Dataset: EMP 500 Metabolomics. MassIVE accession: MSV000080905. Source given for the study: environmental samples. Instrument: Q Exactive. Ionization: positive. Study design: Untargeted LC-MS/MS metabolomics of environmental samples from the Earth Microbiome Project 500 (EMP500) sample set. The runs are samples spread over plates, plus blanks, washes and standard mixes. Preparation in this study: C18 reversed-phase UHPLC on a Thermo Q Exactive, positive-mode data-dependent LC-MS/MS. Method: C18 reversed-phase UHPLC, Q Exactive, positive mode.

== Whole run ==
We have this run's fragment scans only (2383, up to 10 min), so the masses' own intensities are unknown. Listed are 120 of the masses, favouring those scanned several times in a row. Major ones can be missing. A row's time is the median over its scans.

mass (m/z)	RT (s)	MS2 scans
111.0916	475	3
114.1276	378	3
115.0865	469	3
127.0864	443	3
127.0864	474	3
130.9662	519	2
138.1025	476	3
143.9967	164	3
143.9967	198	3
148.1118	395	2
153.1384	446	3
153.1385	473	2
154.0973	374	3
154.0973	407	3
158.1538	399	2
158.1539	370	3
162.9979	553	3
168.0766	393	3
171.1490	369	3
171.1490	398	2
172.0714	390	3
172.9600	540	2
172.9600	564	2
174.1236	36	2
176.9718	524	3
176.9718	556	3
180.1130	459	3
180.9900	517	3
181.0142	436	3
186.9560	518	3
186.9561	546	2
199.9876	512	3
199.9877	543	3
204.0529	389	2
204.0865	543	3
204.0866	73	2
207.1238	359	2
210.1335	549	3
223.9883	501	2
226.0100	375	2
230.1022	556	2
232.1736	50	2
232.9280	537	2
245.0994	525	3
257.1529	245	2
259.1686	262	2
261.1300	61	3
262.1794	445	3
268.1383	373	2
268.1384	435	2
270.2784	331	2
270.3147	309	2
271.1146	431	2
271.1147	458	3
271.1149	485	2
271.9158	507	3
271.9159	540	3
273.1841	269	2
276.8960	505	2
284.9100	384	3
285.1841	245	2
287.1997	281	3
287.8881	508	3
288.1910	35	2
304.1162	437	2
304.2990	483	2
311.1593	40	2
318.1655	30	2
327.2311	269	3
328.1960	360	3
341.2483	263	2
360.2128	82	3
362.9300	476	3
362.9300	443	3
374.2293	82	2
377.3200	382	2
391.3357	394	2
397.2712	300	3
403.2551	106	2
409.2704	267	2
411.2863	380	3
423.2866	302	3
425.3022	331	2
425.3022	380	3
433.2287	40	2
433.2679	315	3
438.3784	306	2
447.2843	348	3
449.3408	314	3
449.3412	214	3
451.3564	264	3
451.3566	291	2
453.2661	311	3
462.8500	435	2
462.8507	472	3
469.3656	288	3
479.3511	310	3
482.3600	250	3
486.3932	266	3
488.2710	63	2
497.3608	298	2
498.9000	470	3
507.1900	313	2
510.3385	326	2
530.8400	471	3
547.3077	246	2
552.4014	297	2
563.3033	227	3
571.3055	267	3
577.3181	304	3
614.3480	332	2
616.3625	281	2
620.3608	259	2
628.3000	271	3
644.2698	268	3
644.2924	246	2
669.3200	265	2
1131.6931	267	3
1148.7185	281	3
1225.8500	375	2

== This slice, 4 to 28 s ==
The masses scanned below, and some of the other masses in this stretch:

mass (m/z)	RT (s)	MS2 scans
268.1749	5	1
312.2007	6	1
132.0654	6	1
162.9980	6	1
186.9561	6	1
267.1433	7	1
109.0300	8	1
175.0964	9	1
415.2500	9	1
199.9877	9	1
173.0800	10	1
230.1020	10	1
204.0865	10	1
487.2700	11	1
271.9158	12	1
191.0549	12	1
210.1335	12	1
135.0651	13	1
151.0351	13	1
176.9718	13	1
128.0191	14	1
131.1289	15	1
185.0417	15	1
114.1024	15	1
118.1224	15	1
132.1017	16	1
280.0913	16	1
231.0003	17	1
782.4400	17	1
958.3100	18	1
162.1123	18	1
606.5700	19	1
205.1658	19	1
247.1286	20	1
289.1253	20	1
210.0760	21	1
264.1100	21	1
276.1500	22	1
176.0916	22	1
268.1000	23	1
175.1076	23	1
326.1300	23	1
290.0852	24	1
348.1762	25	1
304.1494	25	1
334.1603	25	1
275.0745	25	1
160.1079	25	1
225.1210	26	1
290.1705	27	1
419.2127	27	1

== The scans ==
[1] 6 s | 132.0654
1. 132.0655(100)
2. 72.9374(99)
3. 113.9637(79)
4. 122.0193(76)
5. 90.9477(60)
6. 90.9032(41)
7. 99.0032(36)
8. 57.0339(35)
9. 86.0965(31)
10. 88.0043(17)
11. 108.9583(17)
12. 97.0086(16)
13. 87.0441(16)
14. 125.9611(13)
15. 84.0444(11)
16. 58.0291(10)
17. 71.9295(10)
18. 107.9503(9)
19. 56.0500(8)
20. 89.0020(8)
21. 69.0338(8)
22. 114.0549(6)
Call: Best ion formula, uncertain: C5H10NO3+. Much of the strong signal is not assigned to this ion.

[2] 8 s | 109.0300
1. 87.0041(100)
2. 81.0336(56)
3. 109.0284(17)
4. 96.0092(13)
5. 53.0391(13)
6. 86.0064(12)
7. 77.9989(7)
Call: C6H5O2+; most likely C6H4O2 as [M+H]+. No structure assigned. Much of the strong signal is not assigned to this ion.

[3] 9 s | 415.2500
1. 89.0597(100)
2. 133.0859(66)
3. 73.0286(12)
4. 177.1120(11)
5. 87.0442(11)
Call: Small ions: 89.0597 C4H9O2+, 87.0442 C4H7O2+, 73.0286 C3H5O2+. Ranked ion formulas (unconfirmed): C22H39O5S+ 0.41. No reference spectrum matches.

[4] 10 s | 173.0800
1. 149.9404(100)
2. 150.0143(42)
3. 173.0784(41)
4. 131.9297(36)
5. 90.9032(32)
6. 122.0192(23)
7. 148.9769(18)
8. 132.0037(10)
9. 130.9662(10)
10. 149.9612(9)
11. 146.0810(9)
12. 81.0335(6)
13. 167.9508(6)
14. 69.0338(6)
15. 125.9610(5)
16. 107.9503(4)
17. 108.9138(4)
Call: Best ion formula, uncertain: C8H13O4+. This spectrum alone may not be enough to confirm it. Much of the strong signal is not assigned to this ion.

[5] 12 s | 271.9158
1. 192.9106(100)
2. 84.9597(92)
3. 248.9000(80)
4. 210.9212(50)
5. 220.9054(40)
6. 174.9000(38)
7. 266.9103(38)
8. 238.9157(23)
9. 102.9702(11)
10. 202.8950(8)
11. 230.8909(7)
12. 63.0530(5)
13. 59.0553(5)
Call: Reads as inorganic or metal-containing ion. (p = 0.80)

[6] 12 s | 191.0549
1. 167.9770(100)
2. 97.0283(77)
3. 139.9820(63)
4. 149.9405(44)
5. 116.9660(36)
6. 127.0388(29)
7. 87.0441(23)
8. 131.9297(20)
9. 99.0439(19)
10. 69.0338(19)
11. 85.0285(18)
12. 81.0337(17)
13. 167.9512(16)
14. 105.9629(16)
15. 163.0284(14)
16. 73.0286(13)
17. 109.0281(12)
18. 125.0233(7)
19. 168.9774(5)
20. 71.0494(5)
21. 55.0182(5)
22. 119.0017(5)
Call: Composition C7H11O6+; not identified further. Much of the strong signal is not assigned to this ion.

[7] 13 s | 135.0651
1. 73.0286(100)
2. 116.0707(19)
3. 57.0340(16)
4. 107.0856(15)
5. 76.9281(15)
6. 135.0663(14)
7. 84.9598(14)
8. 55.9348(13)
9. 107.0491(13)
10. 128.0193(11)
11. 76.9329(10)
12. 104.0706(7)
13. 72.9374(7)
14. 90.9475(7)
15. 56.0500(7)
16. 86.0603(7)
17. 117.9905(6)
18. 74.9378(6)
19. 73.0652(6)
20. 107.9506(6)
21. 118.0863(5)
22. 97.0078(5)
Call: C5H11O4+; most likely C5H10O4 as [M+H]+. No structure assigned. (p = 0.77).
Peaks:
  135.0663 C5H11O4+ (precursor)
  73.0652 C4H9O+ (CH2O3 lost)
  73.0286 C3H5O2+ (C2H6O2 lost)
  57.0340 C3H5O+ (C2H6O3 lost)

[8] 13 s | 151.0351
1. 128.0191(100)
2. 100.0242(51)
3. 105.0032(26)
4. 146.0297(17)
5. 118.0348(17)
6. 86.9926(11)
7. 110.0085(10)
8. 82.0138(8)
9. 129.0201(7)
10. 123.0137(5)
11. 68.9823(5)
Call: Probably not a sample metabolite as such: magnesium adduct ion, MgC5H7N2O2+. (p = 0.79)

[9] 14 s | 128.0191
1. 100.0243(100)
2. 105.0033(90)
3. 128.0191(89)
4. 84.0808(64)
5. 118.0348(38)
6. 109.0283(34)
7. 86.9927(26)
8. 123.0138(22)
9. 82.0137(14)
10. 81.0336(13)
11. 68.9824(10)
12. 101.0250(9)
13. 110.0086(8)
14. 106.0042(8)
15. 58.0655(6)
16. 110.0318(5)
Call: Probably not a sample metabolite as such: magnesium adduct ion, MgC3H6NO3+. (p = 0.73)

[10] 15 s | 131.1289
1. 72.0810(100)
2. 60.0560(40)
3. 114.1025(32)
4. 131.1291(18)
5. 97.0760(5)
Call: Putatively Agmatine (C5H14N4, [M+H]+): N=C(N)NCCCCN A positional isomer or stereoisomer could give the same spectrum.
Peaks:
  131.1291 C5H15N4+ (precursor)
  114.1025 C5H12N3+ (NH3 lost)
  72.0810 C4H10N+ (CH5N3 lost)

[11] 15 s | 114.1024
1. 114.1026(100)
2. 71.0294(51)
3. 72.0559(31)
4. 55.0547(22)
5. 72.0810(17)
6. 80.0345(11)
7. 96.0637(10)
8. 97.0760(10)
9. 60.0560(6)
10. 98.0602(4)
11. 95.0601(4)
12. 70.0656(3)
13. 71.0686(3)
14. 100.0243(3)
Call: Comes out with scan 10, and together they fit one molecule, C5H14N4, as [M+H]+ there and [M+H-NH3]+ here. The ion is then C5H12N3+.
Structure candidates for C5H11N3 [M+H]+, most likely first:
  2-but-3-enylguanidine, C=CCCN=C(N)N (42%)
  other (58%)
Peaks:
  114.1026 C5H12N3+ (precursor)
  97.0760 C5H9N2+ (NH3 lost)
  72.0810 C4H10N+ (CH2N2 lost)
  70.0656 C4H8N+ (CH4N2 lost)
  55.0547 C4H7+ (CH5N3 lost)

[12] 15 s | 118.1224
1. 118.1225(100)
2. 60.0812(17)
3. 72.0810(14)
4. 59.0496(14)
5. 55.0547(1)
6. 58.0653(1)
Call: C6H16NO+; most likely C6H16NO as [M]+. No structure assigned. (p = 0.84).
Structure candidates for C6H16NO [M]+, most likely first:
  2-methylcholine, CC(O)C[N+](C)(C)C (44%)
  3-hydroxypropyl(trimethyl)azanium, C[N+](C)(C)CCCO (26%)
  other (30%)
Peaks:
  118.1225 C6H16NO+ (precursor)
  72.0810 C4H10N+ (C2H6O lost)
  60.0812 C3H10N+ (C3H6O lost)
  59.0496 C3H7O+ (C3H9N lost)
  58.0653 C3H8N+ (C3H8O lost)
  55.0547 C4H7+

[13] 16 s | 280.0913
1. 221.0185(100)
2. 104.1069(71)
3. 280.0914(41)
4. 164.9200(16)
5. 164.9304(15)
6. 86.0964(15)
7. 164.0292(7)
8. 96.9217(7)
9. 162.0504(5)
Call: [M+Na]+ of C8H20NO6P, probably Glycero-3-phosphocholine, C[N+](C)(C)CCOP(=O)([O-])OCC(O)CO. This scan alone may not settle the call. (p = 0.78).
Structure candidates for C8H20NO6P [M+Na]+, most likely first:
  Glycero-3-phosphocholine, C[N+](C)(C)CCOP(=O)([O-])OCC(O)CO (78%)
  other (22%)
Peaks:
  280.0914 C8H20NNaO6P+ (precursor)
  221.0185 C5H11NaO6P+ (C3H9N lost)
  104.1069 C5H14NO+ choline
  86.0964 C5H12N+

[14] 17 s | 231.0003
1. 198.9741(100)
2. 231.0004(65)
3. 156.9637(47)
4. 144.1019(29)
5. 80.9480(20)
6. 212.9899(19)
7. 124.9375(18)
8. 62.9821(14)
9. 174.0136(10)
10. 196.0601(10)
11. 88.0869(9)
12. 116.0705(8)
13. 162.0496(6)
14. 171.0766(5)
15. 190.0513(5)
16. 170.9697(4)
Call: Neutral losses: H2O to 212.9899, CH4O to 198.9741. Formula: undetermined. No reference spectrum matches.

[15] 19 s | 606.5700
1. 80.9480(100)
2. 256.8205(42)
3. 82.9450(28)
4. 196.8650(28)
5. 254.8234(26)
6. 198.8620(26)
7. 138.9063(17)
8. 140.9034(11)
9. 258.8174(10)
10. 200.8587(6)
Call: Reads as inorganic or metal-containing ion. (p = 0.80)

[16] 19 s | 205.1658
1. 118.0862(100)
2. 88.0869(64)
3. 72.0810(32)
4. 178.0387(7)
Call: Small ions: 118.0862 C5H12NO2+, 88.0869 C3H10N3+, 72.0810 C4H10N+. Ranked ion formulas (unconfirmed): C8H21N4O2+ 0.41. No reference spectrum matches.

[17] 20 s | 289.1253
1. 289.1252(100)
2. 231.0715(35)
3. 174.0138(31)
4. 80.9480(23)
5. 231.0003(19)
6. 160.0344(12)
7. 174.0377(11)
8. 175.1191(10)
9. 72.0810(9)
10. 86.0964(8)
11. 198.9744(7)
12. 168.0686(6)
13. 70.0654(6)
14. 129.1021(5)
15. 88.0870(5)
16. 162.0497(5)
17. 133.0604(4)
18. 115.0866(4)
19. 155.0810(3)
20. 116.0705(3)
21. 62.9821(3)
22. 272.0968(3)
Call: Small ions: 116.0705 C5H10NO2+, 115.0866 C5H11N2O+, 88.0870 C3H10N3+, 86.0964 C5H12N+, 72.0810 C4H10N+, 70.0654 C4H8N+. Formula: undetermined. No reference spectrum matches.

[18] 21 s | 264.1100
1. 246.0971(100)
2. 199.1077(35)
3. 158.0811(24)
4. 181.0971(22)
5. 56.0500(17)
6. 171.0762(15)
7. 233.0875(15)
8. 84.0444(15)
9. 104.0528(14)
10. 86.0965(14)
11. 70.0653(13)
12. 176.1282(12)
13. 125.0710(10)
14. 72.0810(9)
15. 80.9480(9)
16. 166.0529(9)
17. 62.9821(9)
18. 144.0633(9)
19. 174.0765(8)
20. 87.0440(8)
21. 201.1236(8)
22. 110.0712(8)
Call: Small ions: 171.0762 C7H11N2O3+, 158.0811 C7H12NO3+, 125.0710 C6H9N2O+, 110.0712 C5H8N3+, 87.0440 C4H7O2+, 86.0965 C5H12N+, 84.0444 C4H6NO+, 72.0810 C4H10N+, 70.0653 C4H8N+, 56.0500 C3H6N+. Formula: undetermined. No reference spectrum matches.

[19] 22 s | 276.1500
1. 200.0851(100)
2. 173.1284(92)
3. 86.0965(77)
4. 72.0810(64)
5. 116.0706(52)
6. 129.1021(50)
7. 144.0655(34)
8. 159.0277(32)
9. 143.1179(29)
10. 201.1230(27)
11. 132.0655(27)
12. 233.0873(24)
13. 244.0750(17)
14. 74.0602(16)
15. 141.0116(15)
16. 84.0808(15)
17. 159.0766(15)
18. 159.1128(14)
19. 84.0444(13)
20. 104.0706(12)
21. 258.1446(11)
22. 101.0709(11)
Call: Small ions: 159.1128 C7H15N2O2+, 143.1179 C7H15N2O+, 101.0709 C4H9N2O+, 86.0965 C5H12N+, 84.0808 C5H10N+, 74.0602 C3H8NO+, 72.0810 C4H10N+. Formula: undetermined. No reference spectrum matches.

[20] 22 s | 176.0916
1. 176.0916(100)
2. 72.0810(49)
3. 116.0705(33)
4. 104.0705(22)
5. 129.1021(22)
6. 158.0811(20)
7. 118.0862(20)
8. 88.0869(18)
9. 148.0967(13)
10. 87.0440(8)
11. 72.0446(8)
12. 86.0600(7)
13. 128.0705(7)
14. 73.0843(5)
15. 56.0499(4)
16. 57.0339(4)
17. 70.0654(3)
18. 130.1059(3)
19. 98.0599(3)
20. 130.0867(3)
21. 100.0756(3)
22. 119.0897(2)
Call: C7H14NO4+; most likely C7H13NO4 as [M+H]+. No structure assigned. (p = 0.83).
Peaks:
  176.0916 C7H14NO4+ (precursor)
  158.0811 C7H12NO3+ (H2O lost)
  148.0967 C6H14NO3+ (CO lost)
  130.0867 C6H12NO2+ (CH2O2 lost)
  128.0705 C6H10NO2+ (CH4O2 lost)
  118.0862 C5H12NO2+ (C2H2O2 lost)
  116.0705 C5H10NO2+ (C2H4O2 lost)
  104.0705 C4H10NO2+ (C3H4O2 lost)
  100.0756 C5H10NO+ (C2H4O3 lost)
  98.0599 C5H8NO+ (C2H6O3 lost)
  87.0440 C4H7O2+ (C3H7NO2 lost)
  86.0600 C4H8NO+ (C3H6O3 lost)
  72.0810 C4H10N+
  72.0446 C3H6NO+
  70.0654 C4H8N+
  57.0339 C3H5O+
  56.0499 C3H6N+

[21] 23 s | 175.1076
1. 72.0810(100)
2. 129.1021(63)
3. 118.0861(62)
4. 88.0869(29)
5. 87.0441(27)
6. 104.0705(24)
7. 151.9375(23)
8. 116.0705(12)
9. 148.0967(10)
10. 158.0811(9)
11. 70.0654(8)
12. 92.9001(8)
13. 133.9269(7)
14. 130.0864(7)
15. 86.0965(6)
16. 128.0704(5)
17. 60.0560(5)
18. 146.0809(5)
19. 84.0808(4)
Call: [M+H]+ of C7H14N2O3. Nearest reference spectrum Gly-Val, CC(C)C(NC(=O)CN)C(=O)O; the fit is partial, so an isomer is as likely.
Peaks:
  130.0864 C6H12NO2+ (CH3NO lost)
  129.1021 C6H13N2O+ (CH2O2 lost)
  128.0704 C6H10NO2+ (CH5NO lost)
  118.0861 C5H12NO2+ (C2H3NO lost)
  116.0705 C5H10NO2+ (C2H5NO lost)
  104.0705 C4H10NO2+ (C3H5NO lost)
  87.0441 C4H7O2+ (C3H8N2O lost)
  86.0965 C5H12N+ (C2H3NO3 lost)
  84.0808 C5H10N+ (C2H5NO3 lost)
  72.0810 C4H10N+
  70.0654 C4H8N+

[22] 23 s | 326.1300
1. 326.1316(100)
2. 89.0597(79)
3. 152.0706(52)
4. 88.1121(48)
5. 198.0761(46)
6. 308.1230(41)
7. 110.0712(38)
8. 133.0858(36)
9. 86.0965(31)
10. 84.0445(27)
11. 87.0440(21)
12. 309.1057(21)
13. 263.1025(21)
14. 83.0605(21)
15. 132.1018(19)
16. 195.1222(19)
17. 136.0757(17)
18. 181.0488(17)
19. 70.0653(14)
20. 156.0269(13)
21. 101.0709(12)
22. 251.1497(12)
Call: Small ions: 136.0757 C8H10NO+, 110.0712 C5H8N3+, 101.0709 C4H9N2O+, 89.0597 C4H9O2+, 88.1121 C5H14N+, 87.0440 C4H7O2+, 86.0965 C5H12N+, 84.0445 C4H6NO+, 83.0605 C4H7N2+, 70.0653 C4H8N+. Ranked ion formulas (unconfirmed): C12H21N3NaO6+ 0.26. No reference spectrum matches.

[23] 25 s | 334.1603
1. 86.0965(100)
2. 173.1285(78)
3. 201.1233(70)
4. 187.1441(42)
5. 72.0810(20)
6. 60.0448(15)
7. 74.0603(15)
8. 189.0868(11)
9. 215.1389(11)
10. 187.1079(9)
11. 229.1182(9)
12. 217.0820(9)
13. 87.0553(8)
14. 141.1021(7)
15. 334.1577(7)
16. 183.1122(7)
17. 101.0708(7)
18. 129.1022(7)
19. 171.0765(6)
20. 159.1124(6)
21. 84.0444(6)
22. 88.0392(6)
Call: C13H24N3O7+; most likely C13H23N3O7 as [M+H]+. No structure assigned. (p = 0.97).
Structure candidates for C13H23N3O7 [M+H]+, most likely first:
  Ser-Leu-Asp, CC(C)CC(NC(=O)C(N)CO)C(=O)NC(CC(=O)O)C(=O)O (11%)
  Ser-Ile-Asp, CCC(C)C(NC(=O)C(N)CO)C(=O)NC(CC(=O)O)C(=O)O (3%)
  other (86%)
Peaks:
  334.1577 C13H24N3O7+ (precursor)
  229.1182 C10H17N2O4+
  217.0820 C8H13N2O5+
  215.1389 C10H19N2O3+
  201.1233 C9H17N2O3+
  189.0868 C7H13N2O4+
  187.1441 C9H19N2O2+
  187.1079 C8H15N2O3+
  183.1122 C9H15N2O2+
  173.1285 C8H17N2O2+
  171.0765 C7H11N2O3+
  159.1124 C7H15N2O2+
  141.1021 C7H13N2O+
  129.1022 C6H13N2O+
  101.0708 C4H9N2O+
  88.0392 C3H6NO2+
  87.0553 C3H7N2O+
  86.0965 C5H12N+
  84.0444 C4H6NO+
  74.0603 C3H8NO+
  72.0810 C4H10N+
  60.0448 C2H6NO+

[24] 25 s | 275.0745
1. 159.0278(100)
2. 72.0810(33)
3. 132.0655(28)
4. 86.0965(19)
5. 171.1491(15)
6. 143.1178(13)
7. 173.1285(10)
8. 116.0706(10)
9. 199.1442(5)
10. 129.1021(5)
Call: [M+Na]+ of C10H12N4O4; best candidate, uncertain: Deoxyinosine, O=c1[nH]cnc2c1ncn2C1CC(O)C(CO)O1. (p = 0.58).
Structure candidates for C10H12N4O4 [M+Na]+, most likely first:
  Deoxyinosine, O=c1[nH]cnc2c1ncn2C1CC(O)C(CO)O1 (58%)
  other (42%)
Peaks:
  159.0278 C5H4N4NaO+
  132.0655 C5H10NO3+
  116.0706 C5H10NO2+
  72.0810 C4H10N+

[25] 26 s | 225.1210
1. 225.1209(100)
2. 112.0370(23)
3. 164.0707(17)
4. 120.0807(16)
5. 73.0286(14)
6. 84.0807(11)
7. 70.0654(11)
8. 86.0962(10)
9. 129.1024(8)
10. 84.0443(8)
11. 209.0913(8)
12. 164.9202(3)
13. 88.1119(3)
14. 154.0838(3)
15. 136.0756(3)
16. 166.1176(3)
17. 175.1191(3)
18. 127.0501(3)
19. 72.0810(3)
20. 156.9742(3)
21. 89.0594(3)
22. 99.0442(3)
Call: C9H18N2NaO3+; most likely C9H18N2O3 as [M+Na]+. No structure assigned. This ion alone may not settle the call. (p = 0.89).
Peaks:
  225.1209 C9H18N2NaO3+ (precursor)
  154.0838 C6H13NNaO2+ (C3H5NO lost)
  136.0756 C8H10NO+
  129.1024 C6H13N2O+ (C3H5NaO2 lost)
  127.0501 C5H7N2O2+
  120.0807 C8H10N+
  112.0370 C3H7NNaO2+
  99.0442 C5H7O2+
  89.0594 C4H9O2+
  88.1119 C5H14N+
  86.0962 C5H12N+
  84.0807 C5H10N+
  84.0443 C4H6NO+
  73.0286 C3H5O2+
  72.0810 C4H10N+
  70.0654 C4H8N+

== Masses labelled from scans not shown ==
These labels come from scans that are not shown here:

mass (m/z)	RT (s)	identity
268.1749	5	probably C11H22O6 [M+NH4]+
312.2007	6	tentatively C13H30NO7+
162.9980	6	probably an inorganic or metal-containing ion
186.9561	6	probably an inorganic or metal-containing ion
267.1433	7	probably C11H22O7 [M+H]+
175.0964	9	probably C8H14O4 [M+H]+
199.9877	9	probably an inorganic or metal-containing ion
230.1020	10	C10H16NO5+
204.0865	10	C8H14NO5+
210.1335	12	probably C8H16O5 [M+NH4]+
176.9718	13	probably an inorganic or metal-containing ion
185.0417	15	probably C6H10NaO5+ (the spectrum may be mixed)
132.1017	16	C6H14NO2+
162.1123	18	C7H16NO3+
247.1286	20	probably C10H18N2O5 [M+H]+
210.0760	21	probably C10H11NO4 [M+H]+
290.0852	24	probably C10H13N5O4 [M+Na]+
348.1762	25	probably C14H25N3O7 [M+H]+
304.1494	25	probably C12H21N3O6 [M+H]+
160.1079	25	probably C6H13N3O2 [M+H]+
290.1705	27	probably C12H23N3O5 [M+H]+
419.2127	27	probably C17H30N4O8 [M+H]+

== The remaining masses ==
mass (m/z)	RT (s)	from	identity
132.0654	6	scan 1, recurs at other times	tentatively C5H10NO3+ (the spectrum may be mixed) (perhaps background, or a peak's tail)
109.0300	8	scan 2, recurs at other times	probably C6H4O2 [M+H]+ (the spectrum may be mixed) (perhaps background, or a peak's tail)
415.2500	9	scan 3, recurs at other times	unassigned (perhaps background, or a peak's tail)
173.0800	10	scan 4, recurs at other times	tentatively C8H13O4+ (the spectrum may be mixed) (perhaps background, or a peak's tail)
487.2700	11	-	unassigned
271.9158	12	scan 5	probably an inorganic or metal-containing ion
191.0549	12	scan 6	probably C7H11O6+ (the spectrum may be mixed)
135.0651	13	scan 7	probably C5H10O4 [M+H]+
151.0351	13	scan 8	probably a magnesium adduct ion
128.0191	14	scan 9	probably a magnesium adduct ion
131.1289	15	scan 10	putatively Agmatine, C5H14N4 [M+H]+
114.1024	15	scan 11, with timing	probably [M+H-NH3]+ of the molecule that gives 131.1289 (putatively Agmatine)
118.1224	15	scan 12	probably C6H16NO [M]+
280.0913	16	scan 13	likely Glycero-3-phosphocholine, C8H20NO6P [M+Na]+
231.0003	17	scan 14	unassigned
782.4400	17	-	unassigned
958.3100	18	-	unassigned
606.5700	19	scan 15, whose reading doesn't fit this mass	unassigned
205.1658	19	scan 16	unassigned
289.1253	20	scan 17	unassigned
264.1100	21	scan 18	unassigned
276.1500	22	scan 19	unassigned
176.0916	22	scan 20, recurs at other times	probably C7H13NO4 [M+H]+ (perhaps background, or a peak's tail)
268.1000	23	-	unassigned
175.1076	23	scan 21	tentatively Gly-Val or an isomer, C7H14N2O3 [M+H]+
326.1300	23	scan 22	unassigned
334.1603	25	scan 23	probably C13H23N3O7 [M+H]+
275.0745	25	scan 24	tentatively Deoxyinosine, C10H12N4O4 [M+Na]+
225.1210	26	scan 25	probably C9H18N2O3 [M+Na]+

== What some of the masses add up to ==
- At 15 s, 2 masses probably come from one molecule, putatively Agmatine (C5H14N4): 131.1289 [M+H]+ and 114.1024 [M+H-NH3]+.